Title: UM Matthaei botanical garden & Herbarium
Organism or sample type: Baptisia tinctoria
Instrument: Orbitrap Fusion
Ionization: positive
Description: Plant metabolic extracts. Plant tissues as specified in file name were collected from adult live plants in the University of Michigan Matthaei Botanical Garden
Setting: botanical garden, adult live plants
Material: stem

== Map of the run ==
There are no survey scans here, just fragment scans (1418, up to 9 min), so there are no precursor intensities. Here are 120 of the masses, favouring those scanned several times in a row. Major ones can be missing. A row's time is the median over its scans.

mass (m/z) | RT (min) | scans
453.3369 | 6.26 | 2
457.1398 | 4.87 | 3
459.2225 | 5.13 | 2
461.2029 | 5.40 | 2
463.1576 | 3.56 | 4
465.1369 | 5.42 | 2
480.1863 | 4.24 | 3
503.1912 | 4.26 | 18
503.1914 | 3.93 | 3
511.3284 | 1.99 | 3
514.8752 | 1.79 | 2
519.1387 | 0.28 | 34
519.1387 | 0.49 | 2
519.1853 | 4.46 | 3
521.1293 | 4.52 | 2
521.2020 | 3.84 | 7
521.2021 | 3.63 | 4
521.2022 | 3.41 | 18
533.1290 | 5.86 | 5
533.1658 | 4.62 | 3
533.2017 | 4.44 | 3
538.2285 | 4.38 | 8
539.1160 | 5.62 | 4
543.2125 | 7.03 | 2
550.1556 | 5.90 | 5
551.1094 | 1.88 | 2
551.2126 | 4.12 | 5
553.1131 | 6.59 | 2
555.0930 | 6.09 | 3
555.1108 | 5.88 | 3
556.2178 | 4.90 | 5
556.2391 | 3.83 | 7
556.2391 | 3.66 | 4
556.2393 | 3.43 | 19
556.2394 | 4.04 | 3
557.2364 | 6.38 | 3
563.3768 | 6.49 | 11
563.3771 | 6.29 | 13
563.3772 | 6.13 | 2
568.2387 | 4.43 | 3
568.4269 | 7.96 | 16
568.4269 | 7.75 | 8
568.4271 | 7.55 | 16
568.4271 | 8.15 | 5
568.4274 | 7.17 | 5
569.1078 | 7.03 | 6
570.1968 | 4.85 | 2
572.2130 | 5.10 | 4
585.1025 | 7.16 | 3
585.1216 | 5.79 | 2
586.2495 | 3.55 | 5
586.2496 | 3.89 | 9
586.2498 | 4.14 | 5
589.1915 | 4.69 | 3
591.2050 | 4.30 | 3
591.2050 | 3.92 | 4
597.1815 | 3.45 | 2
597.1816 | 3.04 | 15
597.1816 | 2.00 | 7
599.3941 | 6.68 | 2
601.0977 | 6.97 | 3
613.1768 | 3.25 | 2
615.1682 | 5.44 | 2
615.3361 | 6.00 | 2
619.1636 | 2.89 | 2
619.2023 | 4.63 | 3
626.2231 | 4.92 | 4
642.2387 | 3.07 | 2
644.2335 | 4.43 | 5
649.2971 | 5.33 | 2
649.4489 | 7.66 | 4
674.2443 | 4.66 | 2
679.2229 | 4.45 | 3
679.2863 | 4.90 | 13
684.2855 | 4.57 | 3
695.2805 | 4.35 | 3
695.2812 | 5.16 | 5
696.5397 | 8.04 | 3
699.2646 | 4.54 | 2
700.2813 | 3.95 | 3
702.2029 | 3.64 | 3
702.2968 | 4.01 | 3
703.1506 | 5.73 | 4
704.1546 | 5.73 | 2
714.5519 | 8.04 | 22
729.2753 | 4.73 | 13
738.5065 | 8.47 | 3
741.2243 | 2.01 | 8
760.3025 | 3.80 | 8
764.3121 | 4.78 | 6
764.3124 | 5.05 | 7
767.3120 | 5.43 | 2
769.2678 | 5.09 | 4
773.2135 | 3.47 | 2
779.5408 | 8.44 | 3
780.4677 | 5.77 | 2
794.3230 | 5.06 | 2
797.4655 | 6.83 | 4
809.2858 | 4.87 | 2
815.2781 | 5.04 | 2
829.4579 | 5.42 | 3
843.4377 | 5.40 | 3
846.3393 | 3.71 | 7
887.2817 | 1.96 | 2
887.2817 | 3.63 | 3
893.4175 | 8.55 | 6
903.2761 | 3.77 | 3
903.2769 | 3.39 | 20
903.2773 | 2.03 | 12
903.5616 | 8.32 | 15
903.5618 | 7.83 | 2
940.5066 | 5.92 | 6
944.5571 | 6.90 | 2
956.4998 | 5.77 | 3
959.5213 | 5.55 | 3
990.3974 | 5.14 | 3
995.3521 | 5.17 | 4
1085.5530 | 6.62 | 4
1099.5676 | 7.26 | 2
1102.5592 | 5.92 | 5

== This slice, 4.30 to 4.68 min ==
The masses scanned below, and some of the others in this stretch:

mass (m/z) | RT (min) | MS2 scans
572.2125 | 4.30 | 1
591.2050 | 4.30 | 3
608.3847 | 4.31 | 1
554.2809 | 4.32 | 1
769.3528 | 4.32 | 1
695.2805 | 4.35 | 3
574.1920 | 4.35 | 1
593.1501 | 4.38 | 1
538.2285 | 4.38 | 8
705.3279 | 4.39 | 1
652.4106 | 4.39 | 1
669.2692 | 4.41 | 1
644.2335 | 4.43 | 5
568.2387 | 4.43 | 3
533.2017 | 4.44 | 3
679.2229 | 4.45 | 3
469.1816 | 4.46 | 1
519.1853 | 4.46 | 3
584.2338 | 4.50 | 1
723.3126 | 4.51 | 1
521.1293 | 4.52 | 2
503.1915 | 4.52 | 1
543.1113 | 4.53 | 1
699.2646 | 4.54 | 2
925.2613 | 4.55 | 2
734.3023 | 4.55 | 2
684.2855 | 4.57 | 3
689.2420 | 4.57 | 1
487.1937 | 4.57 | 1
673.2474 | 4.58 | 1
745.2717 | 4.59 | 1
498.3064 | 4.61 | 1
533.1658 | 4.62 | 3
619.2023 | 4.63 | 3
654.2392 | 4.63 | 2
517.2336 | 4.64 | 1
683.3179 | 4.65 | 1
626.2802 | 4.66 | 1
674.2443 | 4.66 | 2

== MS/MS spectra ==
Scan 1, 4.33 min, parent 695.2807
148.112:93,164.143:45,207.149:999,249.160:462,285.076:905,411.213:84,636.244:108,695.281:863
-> Tentative composition C36H43N2O12+. This ion alone may not settle the call.
Fragment ions:
- 148.112 = C10H14N+
- 164.143 = C11H18N+
- 207.149 = C12H19N2O+
- 249.160 = C14H21N2O2+
- 285.076 = C16H13O5+
- 411.213 = C20H31N2O7+
- 636.244 = C34H38NO11+ (C2H5NO lost)
- 695.281 = C36H43N2O12+ (precursor)

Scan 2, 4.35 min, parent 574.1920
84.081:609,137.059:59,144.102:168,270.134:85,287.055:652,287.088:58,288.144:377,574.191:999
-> By mass alone: 144.102 C7H14NO2+, 84.081 C5H10N+.

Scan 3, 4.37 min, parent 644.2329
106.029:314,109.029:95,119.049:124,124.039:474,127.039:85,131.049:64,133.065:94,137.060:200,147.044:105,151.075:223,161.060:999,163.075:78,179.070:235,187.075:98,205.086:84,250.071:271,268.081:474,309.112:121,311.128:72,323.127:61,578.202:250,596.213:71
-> Likely formula C32H37NO13 ([M+H]+, ion C32H38NO13+).
Fragment ions:
- 106.029 = C6H4NO+
- 109.029 = C6H5O2+
- 119.049 = C8H7O+
- 124.039 = C6H6NO2+
- 127.039 = C6H7O3+
- 131.049 = C9H7O+
- 133.065 = C9H9O+
- 137.060 = C8H9O2+
- 147.044 = C9H7O2+
- 151.075 = C9H11O2+
- 161.060 = C10H9O2+
- 163.075 = C10H11O2+
- 179.070 = C10H11O3+
- 187.075 = C12H11O2+
- 205.086 = C12H13O3+
- 250.071 = C12H12NO5+
- 268.081 = C12H14NO6+
- 309.112 = C19H17O4+
- 311.128 = C19H19O4+
- 323.127 = C20H19O4+
- 578.202 = C31H32NO10+
- 596.213 = C31H34NO11+ (CH4O2 lost)

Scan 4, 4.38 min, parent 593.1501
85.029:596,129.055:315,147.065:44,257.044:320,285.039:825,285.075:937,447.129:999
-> Likely formula C27H28O15 ([M+H]+, ion C27H29O15+).
Fragment ions:
- 85.029 = C4H5O2+
- 129.055 = C6H9O3+
- 147.065 = C6H11O4+
- 257.044 = C14H9O5+
- 285.039 = C15H9O6+
- 285.075 = C16H13O5+
- 447.129 = C22H23O10+

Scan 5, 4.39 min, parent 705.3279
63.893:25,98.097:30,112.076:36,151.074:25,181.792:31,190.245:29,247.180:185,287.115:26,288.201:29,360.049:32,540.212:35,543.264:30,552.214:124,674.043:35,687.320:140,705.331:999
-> Tentative formulas, best first: C39H47F2N4O4S+ 0.76; C41H45N4O7+ 0.24. If right, neutral C39H46F2N4O4S, [M+H]+. Assuming C39H47F2N4O4S+: peaks explained: 687.320 C39H45F2N4O3S+, 552.214 C30H32F2N3O3S+, 287.115 C11H16FN4O4+, 247.180 C15H23N2O+, 112.076 C6H10NO+, 98.097 C6H12N+.

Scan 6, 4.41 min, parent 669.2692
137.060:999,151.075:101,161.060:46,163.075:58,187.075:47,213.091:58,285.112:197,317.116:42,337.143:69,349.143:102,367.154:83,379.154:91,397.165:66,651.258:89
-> Tentative composition C39H41O10+.
Fragment ions:
- 137.060 = C8H9O2+
- 151.075 = C9H11O2+
- 161.060 = C10H9O2+
- 163.075 = C10H11O2+
- 187.075 = C12H11O2+
- 213.091 = C14H13O2+
- 285.112 = C17H17O4+
- 317.116 = C21H17O3+
- 337.143 = C21H21O4+
- 349.143 = C22H21O4+
- 367.154 = C22H23O5+
- 379.154 = C23H23O5+
- 397.165 = C23H25O6+
- 651.258 = C39H39O9+ (H2O lost)

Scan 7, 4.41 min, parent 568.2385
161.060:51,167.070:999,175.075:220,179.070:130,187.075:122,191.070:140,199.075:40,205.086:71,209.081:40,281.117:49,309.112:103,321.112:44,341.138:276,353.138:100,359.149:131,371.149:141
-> Tentatively Scorzonoside, COc1cc(C2Oc3c(OC)cc(C=CCO)cc3C2CO)cc(OC)c1OC1OC(CO)C(O)C(O)C1O or a related isomer (C27H34O12, [M+NH4]+). Class: 2-arylbenzofuran flavonoids.
Chance of each structure for C27H34O12 [M+NH4]+:
- Scorzonoside, COc1cc(C2Oc3c(OC)cc(C=CCO)cc3C2CO)cc(OC)c1OC1OC(CO)C(O)C(O)C1O 13%
- COc1cc(C2Oc3c(OC)cc(C=CCO)cc3C2COC2OC(CO)C(O)C(O)C2O)cc(OC)c1O 4%
- not listed 83%
Fragment ions:
- 161.060 = C10H9O2+
- 167.070 = C9H11O3+
- 175.075 = C11H11O2+
- 179.070 = C10H11O3+
- 187.075 = C12H11O2+
- 191.070 = C11H11O3+
- 199.075 = C13H11O2+
- 205.086 = C12H13O3+
- 209.081 = C11H13O4+
- 281.117 = C18H17O3+
- 309.112 = C19H17O4+
- 341.138 = C20H21O5+
- 359.149 = C20H23O6+
- 371.149 = C21H23O6+

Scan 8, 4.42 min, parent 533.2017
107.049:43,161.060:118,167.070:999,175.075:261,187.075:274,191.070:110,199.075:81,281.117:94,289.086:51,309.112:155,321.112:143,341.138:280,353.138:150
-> Elutes with scan 7, and the two masses fit one molecule, C27H34O12, as [M+NH4]+ there and [M+H-H2O]+ here. That would make the ion C27H33O11+.
Fragment ions:
- 161.060 = C10H9O2+
- 167.070 = C9H11O3+
- 175.075 = C11H11O2+
- 187.075 = C12H11O2+
- 191.070 = C11H11O3+
- 199.075 = C13H11O2+
- 281.117 = C18H17O3+
- 289.086 = C19H13O3+
- 309.112 = C19H17O4+
- 321.112 = C20H17O4+
- 341.138 = C20H21O5+
- 353.138 = C21H21O5+

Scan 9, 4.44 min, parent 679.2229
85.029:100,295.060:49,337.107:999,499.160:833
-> Tentatively Luteone 4',7-O-diglucoside, CC(C)=CCc1c(OC2OC(CO)C(O)C(O)C2O)cc2occ(-c3ccc(OC4OC(CO)C(O)C(O)C4O)cc3O)c(=O)c2c1O or a related isomer (C32H38O16, [M+H]+).
Fragment ions:
- 85.029 = C4H5O2+
- 295.060 = C17H11O5+
- 337.107 = C20H17O5+
- 499.160 = C26H27O10+

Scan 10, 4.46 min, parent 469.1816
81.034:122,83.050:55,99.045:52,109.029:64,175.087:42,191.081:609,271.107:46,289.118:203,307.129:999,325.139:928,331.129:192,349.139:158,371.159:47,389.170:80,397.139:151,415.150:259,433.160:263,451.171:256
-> Tentative composition C21H29N2O10+.
Fragment ions:
- 81.034 = C5H5O+
- 83.050 = C5H7O+
- 99.045 = C5H7O2+
- 109.029 = C6H5O2+
- 175.087 = C10H11N2O+
- 191.081 = C10H11N2O2+
- 271.107 = C15H15N2O3+
- 289.118 = C15H17N2O4+
- 307.129 = C15H19N2O5+
- 325.139 = C15H21N2O6+
- 331.129 = C17H19N2O5+
- 349.139 = C17H21N2O6+
- 371.159 = C20H23N2O5+
- 389.170 = C20H25N2O6+ (CH4O4 lost)
- 397.139 = C21H21N2O6+
- 415.150 = C21H23N2O7+ (3 H2O lost)
- 433.160 = C21H25N2O8+ (2 H2O lost)
- 451.171 = C21H27N2O9+ (H2O lost)

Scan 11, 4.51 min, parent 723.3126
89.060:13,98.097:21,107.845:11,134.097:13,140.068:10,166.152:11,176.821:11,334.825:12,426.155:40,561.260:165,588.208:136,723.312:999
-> Precursor loses C6H10O5 to 561.260. By mass alone: 134.097 C9H12N+, 98.097 C6H12N+, 89.060 C4H9O2+. Tentative formulas, best first: C38H47N2O12+ 0.19.

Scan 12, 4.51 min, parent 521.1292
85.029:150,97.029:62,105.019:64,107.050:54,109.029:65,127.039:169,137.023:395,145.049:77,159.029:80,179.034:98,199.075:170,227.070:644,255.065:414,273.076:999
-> Ion formula C24H25O13+; adduct and structure open. Class: Flavonoids.
Fragment ions:
- 85.029 = C4H5O2+
- 97.029 = C5H5O2+
- 105.019 = C3H5O4+
- 107.050 = C7H7O+
- 109.029 = C6H5O2+
- 127.039 = C6H7O3+
- 137.023 = C7H5O3+
- 145.049 = C6H9O4+
- 159.029 = C6H7O5+
- 179.034 = C9H7O4+
- 199.075 = C13H11O2+
- 227.070 = C14H11O3+
- 255.065 = C15H11O4+
- 273.076 = C15H13O5+

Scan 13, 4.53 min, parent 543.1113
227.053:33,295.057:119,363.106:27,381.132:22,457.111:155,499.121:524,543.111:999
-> Likely formula C24H24O13 ([M+Na]+, ion C24H24NaO13+).
Chance of each structure for C24H24O13 [M+Na]+:
- O=C(O)CC(=O)OCC1OC(Oc2cc(O)c3c(c2)OC(c2ccc(O)cc2)CC3=O)C(O)C(O)C1O 22%
- O=C(O)CC(=O)OCC1OC(OC2=Cc3c(O)cc(O)cc3OC2c2ccc(O)cc2)C(O)C(O)C1O 6%
- not listed 72%
Fragment ions:
- 227.053 = C8H12NaO6+
- 295.057 = C15H12NaO5+
- 363.106 = C16H20NaO8+
- 381.132 = C20H22NaO6+
- 457.111 = C21H22NaO10+ (C3H2O3 lost)
- 499.121 = C23H24NaO11+ (CO2 lost)
- 543.111 = C24H24NaO13+ (precursor)

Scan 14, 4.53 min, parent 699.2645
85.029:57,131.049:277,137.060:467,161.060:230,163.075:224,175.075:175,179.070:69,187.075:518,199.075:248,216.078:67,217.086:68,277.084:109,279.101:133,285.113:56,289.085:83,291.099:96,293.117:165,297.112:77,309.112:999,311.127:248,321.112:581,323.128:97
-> Likely formula C36H42O14 ([M+H]+, ion C36H43O14+).
Fragment ions:
- 85.029 = C4H5O2+
- 131.049 = C9H7O+
- 137.060 = C8H9O2+
- 161.060 = C10H9O2+
- 163.075 = C10H11O2+
- 175.075 = C11H11O2+
- 179.070 = C10H11O3+
- 187.075 = C12H11O2+
- 199.075 = C13H11O2+
- 217.086 = C13H13O3+
- 279.101 = C18H15O3+
- 285.113 = C17H17O4+
- 293.117 = C19H17O3+
- 297.112 = C18H17O4+
- 309.112 = C19H17O4+
- 311.127 = C19H19O4+
- 321.112 = C20H17O4+
- 323.128 = C20H19O4+

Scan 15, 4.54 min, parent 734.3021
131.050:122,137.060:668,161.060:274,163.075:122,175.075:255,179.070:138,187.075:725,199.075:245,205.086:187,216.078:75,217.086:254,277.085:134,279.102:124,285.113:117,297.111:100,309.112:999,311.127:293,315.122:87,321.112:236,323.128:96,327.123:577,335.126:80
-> Likely formula C36H44O15 ([M+NH4]+, ion C36H48NO15+).
Fragment ions:
- 131.050 = C9H7O+
- 137.060 = C8H9O2+
- 161.060 = C10H9O2+
- 163.075 = C10H11O2+
- 175.075 = C11H11O2+
- 179.070 = C10H11O3+
- 187.075 = C12H11O2+
- 199.075 = C13H11O2+
- 205.086 = C12H13O3+
- 217.086 = C13H13O3+
- 277.085 = C18H13O3+
- 279.102 = C18H15O3+
- 285.113 = C17H17O4+
- 297.111 = C18H17O4+
- 309.112 = C19H17O4+
- 311.127 = C19H19O4+
- 315.122 = C18H19O5+
- 321.112 = C20H17O4+
- 323.128 = C20H19O4+
- 327.123 = C19H19O5+

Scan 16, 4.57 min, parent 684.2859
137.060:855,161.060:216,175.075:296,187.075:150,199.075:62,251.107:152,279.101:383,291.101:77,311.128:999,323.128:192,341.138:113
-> Likely formula C32H42O15 ([M+NH4]+, ion C32H46NO15+). Class: 2-arylbenzofuran flavonoids.
Chance of each structure for C32H42O15 [M+NH4]+:
- COc1cc(C2Oc3c(OC)cc(C=CCOC4OC(COC5OC(C)C(O)C(O)C5O)C(O)C(O)C4O)cc3C2CO)ccc1O (in silico) 6%
- COc1cc(C2Oc3c(OC)cc(C=CCOC4OC(CO)C(O)C(O)C4O)cc3C2COC2OC(C)C(O)C(O)C2O)ccc1O (in silico) 4%
- not listed 90%
Fragment ions:
- 137.060 = C8H9O2+
- 161.060 = C10H9O2+
- 175.075 = C11H11O2+
- 187.075 = C12H11O2+
- 199.075 = C13H11O2+
- 251.107 = C17H15O2+
- 279.101 = C18H15O3+
- 291.101 = C19H15O3+
- 311.128 = C19H19O4+
- 323.128 = C20H19O4+
- 341.138 = C20H21O5+

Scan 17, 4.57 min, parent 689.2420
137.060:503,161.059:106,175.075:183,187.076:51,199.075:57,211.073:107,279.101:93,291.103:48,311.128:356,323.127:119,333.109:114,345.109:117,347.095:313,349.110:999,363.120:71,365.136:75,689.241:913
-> Elutes with scan 16, and together they fit one molecule, C32H42O15, as [M+NH4]+ there and [M+Na]+ here. So this ion is probably C32H42NaO15+.
Fragment ions:
- 137.060 = C8H9O2+
- 161.059 = C10H9O2+
- 175.075 = C11H11O2+
- 187.076 = C12H11O2+
- 199.075 = C13H11O2+
- 211.073 = C12H12NaO2+
- 279.101 = C18H15O3+
- 311.128 = C19H19O4+
- 323.127 = C20H19O4+
- 333.109 = C19H18NaO4+
- 345.109 = C20H18NaO4+
- 347.095 = C12H20NaO10+
- 349.110 = C12H22NaO10+
- 363.120 = C20H20NaO5+
- 365.136 = C20H22NaO5+
- 689.241 = C32H42NaO15+ (precursor)

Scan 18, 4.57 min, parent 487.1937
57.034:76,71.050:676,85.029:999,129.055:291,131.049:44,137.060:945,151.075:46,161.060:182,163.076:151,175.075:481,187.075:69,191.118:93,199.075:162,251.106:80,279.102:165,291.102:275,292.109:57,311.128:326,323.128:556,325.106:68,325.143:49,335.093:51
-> By mass alone: 129.055 C6H9O3+, 85.029 C4H5O2+.

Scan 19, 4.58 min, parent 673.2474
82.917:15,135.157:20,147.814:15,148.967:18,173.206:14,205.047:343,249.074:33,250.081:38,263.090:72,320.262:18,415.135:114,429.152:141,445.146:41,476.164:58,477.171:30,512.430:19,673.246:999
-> Likely formula C32H42O14 ([M+Na]+, ion C32H42NaO14+).
Chance of each structure for C32H42O14 [M+Na]+:
- COc1cc(C(O)C(CO)Oc2c(OC)cc(C(O)C(CO)Oc3c(OC)cc(CC(O)CO)cc3OC)cc2OC)ccc1O 34%
- COc1cc(C(O)C(CO)Oc2c(OC)cc(C(O)C(CO)Oc3c(OC)cc(C(C)O)cc3OC)cc2OC)cc(OC)c1O (in silico) 5%
- not listed 61%
Fragment ions:
- 205.047 = C9H10NaO4+
- 249.074 = C11H14NaO5+
- 250.081 = C11H15NaO5+•
- 263.090 = C12H16NaO5+
- 415.135 = C20H24NaO8+
- 429.152 = C21H26NaO8+
- 445.146 = C21H26NaO9+
- 476.164 = C22H29NaO10+•
- 673.246 = C32H42NaO14+ (precursor)

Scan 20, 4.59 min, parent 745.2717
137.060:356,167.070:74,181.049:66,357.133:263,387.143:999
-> Tentative formulas, best first: C38H41N4O12+ 0.23.

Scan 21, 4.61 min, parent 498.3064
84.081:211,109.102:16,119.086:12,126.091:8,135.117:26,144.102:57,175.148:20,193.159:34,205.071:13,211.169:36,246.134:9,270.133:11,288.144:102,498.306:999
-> Precursor ion composition C26H44NO8+; no structure assigned.
Fragment ions:
- 84.081 = C5H10N+
- 109.102 = C8H13+
- 119.086 = C9H11+
- 126.091 = C7H12NO+
- 135.117 = C10H15+
- 144.102 = C7H14NO2+
- 175.148 = C13H19+
- 193.159 = C13H21O+
- 205.071 = C8H13O6+
- 211.169 = C13H23O2+
- 246.134 = C11H20NO5+
- 288.144 = C13H22NO6+
- 498.306 = C26H44NO8+ (precursor)

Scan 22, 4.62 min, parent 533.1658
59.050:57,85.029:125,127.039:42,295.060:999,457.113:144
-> Likely formula C26H28O12 ([M+H]+, ion C26H29O12+).
Fragment ions:
- 59.050 = C3H7O+
- 85.029 = C4H5O2+
- 127.039 = C6H7O3+
- 295.060 = C17H11O5+
- 457.113 = C23H21O10+ (C3H8O2 lost)

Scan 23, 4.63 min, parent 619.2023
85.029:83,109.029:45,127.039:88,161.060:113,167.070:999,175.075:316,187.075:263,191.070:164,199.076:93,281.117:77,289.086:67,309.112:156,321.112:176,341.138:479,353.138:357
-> Ion formula C30H35O14+; adduct and structure open. Class: 2-arylbenzofuran flavonoids.
Fragment ions:
- 85.029 = C4H5O2+
- 109.029 = C6H5O2+
- 127.039 = C6H7O3+
- 161.060 = C10H9O2+
- 167.070 = C9H11O3+
- 175.075 = C11H11O2+
- 187.075 = C12H11O2+
- 191.070 = C11H11O3+
- 199.076 = C13H11O2+
- 281.117 = C18H17O3+
- 289.086 = C19H13O3+
- 309.112 = C19H17O4+
- 321.112 = C20H17O4+
- 341.138 = C20H21O5+
- 353.138 = C21H21O5+

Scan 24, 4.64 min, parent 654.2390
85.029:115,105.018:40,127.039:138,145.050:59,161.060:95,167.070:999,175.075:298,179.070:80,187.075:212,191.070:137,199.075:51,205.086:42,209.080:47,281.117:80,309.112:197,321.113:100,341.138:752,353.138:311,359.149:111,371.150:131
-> Likely formula C30H36O15 ([M+NH4]+, ion C30H40NO15+). Class: 2-arylbenzofuran flavonoids.
Fragment ions:
- 85.029 = C4H5O2+
- 105.018 = C3H5O4+
- 127.039 = C6H7O3+
- 145.050 = C6H9O4+
- 161.060 = C10H9O2+
- 167.070 = C9H11O3+
- 175.075 = C11H11O2+
- 179.070 = C10H11O3+
- 187.075 = C12H11O2+
- 191.070 = C11H11O3+
- 199.075 = C13H11O2+
- 205.086 = C12H13O3+
- 209.080 = C11H13O4+
- 281.117 = C18H17O3+
- 309.112 = C19H17O4+
- 321.113 = C20H17O4+
- 341.138 = C20H21O5+
- 353.138 = C21H21O5+
- 359.149 = C20H23O6+
- 371.150 = C21H23O6+

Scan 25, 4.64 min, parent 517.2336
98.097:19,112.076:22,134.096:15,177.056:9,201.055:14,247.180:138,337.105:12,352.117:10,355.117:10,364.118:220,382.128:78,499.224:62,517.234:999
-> Tentative composition C30H33N2O6+.
Fragment ions:
- 98.097 = C6H12N+
- 112.076 = C6H10NO+
- 134.096 = C9H12N+
- 177.056 = C10H9O3+
- 201.055 = C12H9O3+
- 247.180 = C15H23N2O+
- 352.117 = C20H18NO5+
- 355.117 = C20H19O6+
- 364.118 = C21H18NO5+
- 382.128 = C21H20NO6+
- 499.224 = C30H31N2O5+ (H2O lost)
- 517.234 = C30H33N2O6+ (precursor)

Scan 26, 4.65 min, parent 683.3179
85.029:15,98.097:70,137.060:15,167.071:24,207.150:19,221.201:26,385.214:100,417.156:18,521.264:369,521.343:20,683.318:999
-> Precursor loses C6H10O5 to 521.264. By mass alone: 167.071 C9H11O3+, 98.097 C6H12N+.

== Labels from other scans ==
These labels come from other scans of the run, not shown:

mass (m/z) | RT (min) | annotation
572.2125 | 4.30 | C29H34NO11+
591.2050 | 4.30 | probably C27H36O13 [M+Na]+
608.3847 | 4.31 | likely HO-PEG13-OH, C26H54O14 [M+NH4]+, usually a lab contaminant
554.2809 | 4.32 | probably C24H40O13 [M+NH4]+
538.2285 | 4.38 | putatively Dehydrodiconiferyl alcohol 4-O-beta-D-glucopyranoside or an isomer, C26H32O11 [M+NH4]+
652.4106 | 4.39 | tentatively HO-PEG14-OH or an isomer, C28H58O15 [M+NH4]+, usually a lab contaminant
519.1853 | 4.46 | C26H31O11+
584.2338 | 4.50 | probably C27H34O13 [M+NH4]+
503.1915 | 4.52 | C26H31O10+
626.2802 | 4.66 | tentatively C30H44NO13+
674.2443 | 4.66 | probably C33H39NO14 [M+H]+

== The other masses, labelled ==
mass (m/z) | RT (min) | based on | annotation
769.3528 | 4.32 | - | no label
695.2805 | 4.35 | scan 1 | tentatively C36H43N2O12+
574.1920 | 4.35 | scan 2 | no label
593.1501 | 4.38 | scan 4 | probably C27H28O15 [M+H]+
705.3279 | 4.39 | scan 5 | no label
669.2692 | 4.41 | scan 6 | tentatively C39H41O10+
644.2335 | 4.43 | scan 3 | probably C32H37NO13 [M+H]+
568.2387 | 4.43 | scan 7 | tentatively Scorzonoside or an isomer, C27H34O12 [M+NH4]+
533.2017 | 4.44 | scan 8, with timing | probably [M+H-H2O]+ of the molecule that gives 568.2387 (tentatively Scorzonoside or an isomer)
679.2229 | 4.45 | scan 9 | tentatively Luteone 4',7-O-diglucoside or an isomer, C32H38O16 [M+H]+
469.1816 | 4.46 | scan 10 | tentatively C21H29N2O10+
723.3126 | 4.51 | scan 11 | no label
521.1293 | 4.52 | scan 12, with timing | probably [M+H]+ of the molecule that gives 543.1113 (C24H24O13)
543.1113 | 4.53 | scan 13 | probably C24H24O13 [M+Na]+
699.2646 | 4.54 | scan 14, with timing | probably [M+H-H2O]+ of the molecule that gives 734.3023 (C36H44O15)
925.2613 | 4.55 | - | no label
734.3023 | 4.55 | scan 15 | probably C36H44O15 [M+NH4]+
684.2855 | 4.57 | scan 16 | probably C32H42O15 [M+NH4]+
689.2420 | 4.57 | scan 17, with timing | probably [M+Na]+ of the molecule that gives 684.2855 (C32H42O15)
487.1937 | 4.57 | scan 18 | no label
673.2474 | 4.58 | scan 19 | probably C32H42O14 [M+Na]+
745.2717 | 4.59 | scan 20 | no label
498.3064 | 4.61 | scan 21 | C26H44NO8+
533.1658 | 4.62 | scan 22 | probably C26H28O12 [M+H]+
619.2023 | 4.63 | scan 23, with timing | probably [M+H-H2O]+ of the molecule that gives 654.2392 (C30H36O15)
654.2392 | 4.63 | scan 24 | probably C30H36O15 [M+NH4]+
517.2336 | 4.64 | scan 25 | tentatively C30H33N2O6+
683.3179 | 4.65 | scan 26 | no label

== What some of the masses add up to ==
- At 4.43 min, 2 masses probably come from one molecule, tentatively Scorzonoside or an isomer (C27H34O12): 568.2387 [M+NH4]+ and 533.2017 [M+H-H2O]+.
- At 4.53 min, 2 masses probably come from one molecule, C24H24O13: 543.1113 [M+Na]+ and 521.1293 [M+H]+.
- At 4.55 min, 2 masses probably come from one molecule, C36H44O15: 734.3023 [M+NH4]+ and 699.2646 [M+H-H2O]+.
- At 4.57 min, 2 masses probably come from one molecule, C32H42O15: 684.2855 [M+NH4]+ and 689.2420 [M+Na]+.
- At 4.63 min, 2 masses probably come from one molecule, C30H36O15: 654.2392 [M+NH4]+ and 619.2023 [M+H-H2O]+.